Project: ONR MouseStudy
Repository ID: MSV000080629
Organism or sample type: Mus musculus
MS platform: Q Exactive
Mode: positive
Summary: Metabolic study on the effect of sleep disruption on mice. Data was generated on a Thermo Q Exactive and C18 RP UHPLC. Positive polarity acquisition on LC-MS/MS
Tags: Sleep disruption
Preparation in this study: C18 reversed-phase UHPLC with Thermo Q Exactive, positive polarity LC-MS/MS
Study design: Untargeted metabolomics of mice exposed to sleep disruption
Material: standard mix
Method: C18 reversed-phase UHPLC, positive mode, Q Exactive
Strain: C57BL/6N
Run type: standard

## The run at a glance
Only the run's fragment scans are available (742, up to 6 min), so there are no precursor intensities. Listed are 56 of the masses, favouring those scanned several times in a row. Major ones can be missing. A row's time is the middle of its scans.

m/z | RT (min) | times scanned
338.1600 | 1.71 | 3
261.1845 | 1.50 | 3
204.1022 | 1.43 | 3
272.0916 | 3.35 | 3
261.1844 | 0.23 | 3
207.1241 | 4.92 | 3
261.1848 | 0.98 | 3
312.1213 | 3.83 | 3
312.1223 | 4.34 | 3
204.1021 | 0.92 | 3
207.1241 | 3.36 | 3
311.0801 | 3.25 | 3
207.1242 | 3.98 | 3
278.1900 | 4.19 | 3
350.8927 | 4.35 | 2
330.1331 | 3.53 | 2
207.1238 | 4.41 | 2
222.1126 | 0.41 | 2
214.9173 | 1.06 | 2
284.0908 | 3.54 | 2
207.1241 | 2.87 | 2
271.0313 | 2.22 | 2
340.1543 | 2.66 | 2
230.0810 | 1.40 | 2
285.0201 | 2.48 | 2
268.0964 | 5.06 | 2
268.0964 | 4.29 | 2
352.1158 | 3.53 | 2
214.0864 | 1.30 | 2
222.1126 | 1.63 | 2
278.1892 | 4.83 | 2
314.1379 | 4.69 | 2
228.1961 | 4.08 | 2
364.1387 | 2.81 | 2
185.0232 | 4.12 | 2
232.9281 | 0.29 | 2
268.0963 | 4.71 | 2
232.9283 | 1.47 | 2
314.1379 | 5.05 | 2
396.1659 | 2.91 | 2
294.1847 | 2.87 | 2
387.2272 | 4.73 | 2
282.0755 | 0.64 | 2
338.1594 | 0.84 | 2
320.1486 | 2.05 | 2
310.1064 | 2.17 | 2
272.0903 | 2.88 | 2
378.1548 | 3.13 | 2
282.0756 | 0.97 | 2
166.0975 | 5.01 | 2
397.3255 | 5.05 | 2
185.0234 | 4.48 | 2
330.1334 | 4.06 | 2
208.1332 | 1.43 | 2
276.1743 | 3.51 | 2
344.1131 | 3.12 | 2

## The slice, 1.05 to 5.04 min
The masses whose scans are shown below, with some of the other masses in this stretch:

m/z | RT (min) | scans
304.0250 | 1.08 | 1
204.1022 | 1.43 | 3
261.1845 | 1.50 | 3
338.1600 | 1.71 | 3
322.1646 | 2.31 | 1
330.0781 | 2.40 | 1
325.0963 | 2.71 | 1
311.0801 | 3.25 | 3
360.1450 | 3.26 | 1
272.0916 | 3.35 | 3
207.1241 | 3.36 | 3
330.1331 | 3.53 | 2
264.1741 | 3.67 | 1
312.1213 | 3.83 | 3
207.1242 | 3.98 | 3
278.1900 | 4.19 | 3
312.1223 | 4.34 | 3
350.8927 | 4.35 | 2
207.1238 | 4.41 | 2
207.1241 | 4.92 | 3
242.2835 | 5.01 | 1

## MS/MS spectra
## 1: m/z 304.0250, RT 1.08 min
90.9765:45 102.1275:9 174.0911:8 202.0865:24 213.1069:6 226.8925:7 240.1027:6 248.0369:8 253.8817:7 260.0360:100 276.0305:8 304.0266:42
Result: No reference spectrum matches. No formula scored well. Mass differences fit CO2 to 260.0360. By mass alone: 102.1275 C6H16N+.

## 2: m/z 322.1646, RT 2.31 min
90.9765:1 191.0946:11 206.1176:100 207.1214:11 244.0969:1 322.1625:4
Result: Tentative composition C17H24NO5+. Confidence 0.68.
Peak assignments:
- m/z 322.1625 C17H24NO5+ (precursor)
- m/z 206.1176 C12H16NO2+
- m/z 191.0946 C11H13NO2+•

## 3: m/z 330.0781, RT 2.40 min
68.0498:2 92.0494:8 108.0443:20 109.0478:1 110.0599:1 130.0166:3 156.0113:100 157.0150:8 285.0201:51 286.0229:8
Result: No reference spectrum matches. Tentative formulas, best first: C17H16NO4S+, score 0.21. Mass differences fit C2H7N to 285.0201. By mass alone: 92.0494 C6H6N+.

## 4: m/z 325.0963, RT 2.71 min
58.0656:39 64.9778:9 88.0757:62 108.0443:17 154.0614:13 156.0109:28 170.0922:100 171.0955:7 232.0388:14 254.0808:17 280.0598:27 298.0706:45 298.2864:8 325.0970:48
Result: Likely formula C13H16N4O4S ([M+H]+, ion C13H17N4O4S+). Confidence 0.80. Class: Benzene and substituted derivatives.
Peak assignments:
- m/z 325.0970 C13H17N4O4S+ (precursor)
- m/z 254.0808 C13H10N4O2+•
- m/z 232.0388 C7H10N3O4S+ (C6H7N lost)
- m/z 170.0922 C7H12N3O2+
- m/z 156.0109 C6H6NO2S+
- m/z 154.0614 C6H8N3O2+
- m/z 108.0443 C6H6NO+
- m/z 88.0757 C4H10NO+
- m/z 58.0656 C3H8N+

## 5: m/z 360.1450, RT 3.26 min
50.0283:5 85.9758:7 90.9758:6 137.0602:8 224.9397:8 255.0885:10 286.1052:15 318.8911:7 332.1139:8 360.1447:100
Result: Tentative composition C19H22NO6+. Another ion of the same compound would help confirm this.

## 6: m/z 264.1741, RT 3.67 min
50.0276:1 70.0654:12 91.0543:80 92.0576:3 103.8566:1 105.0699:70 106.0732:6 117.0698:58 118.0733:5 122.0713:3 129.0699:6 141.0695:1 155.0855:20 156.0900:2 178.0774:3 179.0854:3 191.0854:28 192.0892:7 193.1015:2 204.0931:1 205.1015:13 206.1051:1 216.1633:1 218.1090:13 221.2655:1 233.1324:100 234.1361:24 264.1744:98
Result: Likely Nortriptyline, CNCCC=C1c2ccccc2CCc2ccccc21 (C19H21N, [M+H]+). Confidence 0.74. Class: Dibenzocycloheptenes.
Candidates for C19H21N [M+H]+, with the chance of each:
- Nortriptyline, CNCCC=C1c2ccccc2CCc2ccccc21 (0.74)
- not listed (0.26)
Peak assignments:
- m/z 264.1744 C19H22N+ (precursor)
- m/z 233.1324 C18H17+ (CH5N lost)
- m/z 218.1090 C17H14+•
- m/z 205.1015 C16H13+ from *C=C1c2ccccc2CCc2ccccc21
- m/z 191.0854 C15H11+ (C4H11N lost)
- m/z 155.0855 C12H11+
- m/z 129.0699 C10H9+
- m/z 117.0698 C9H9+
- m/z 105.0699 C8H9+
- m/z 91.0543 C7H7+ benzyl/tropylium
- m/z 70.0654 C4H8N+

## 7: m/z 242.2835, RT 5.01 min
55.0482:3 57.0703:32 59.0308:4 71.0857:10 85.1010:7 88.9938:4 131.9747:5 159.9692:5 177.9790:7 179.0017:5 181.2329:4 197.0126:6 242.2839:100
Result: Composition C16H36N+; not identified further. Confidence 0.97. Class: Organonitrogen compounds. A better scan would help confirm this.
Peak assignments:
- m/z 242.2839 C16H36N+ (precursor)
- m/z 85.1010 C6H13+
- m/z 71.0857 C5H11+
- m/z 57.0703 C4H9+

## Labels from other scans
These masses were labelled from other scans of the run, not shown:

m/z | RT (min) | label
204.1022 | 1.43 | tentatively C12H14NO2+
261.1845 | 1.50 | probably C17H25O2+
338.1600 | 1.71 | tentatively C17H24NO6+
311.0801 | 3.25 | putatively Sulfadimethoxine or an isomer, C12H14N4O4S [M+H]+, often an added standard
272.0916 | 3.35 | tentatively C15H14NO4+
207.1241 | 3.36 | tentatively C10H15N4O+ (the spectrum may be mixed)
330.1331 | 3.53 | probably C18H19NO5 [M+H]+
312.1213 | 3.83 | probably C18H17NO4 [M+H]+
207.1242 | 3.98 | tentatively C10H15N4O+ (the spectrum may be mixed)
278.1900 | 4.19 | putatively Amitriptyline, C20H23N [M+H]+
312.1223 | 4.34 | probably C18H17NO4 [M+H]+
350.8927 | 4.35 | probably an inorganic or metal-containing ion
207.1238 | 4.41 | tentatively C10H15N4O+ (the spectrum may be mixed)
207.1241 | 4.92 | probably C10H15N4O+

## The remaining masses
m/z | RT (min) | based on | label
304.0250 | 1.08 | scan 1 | unassigned
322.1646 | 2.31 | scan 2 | tentatively C17H24NO5+
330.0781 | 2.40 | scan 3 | unassigned
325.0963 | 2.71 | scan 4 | probably C13H16N4O4S [M+H]+
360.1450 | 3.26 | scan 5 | tentatively C19H22NO6+
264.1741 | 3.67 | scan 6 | likely Nortriptyline, C19H21N [M+H]+
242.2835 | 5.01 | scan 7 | probably C16H36N+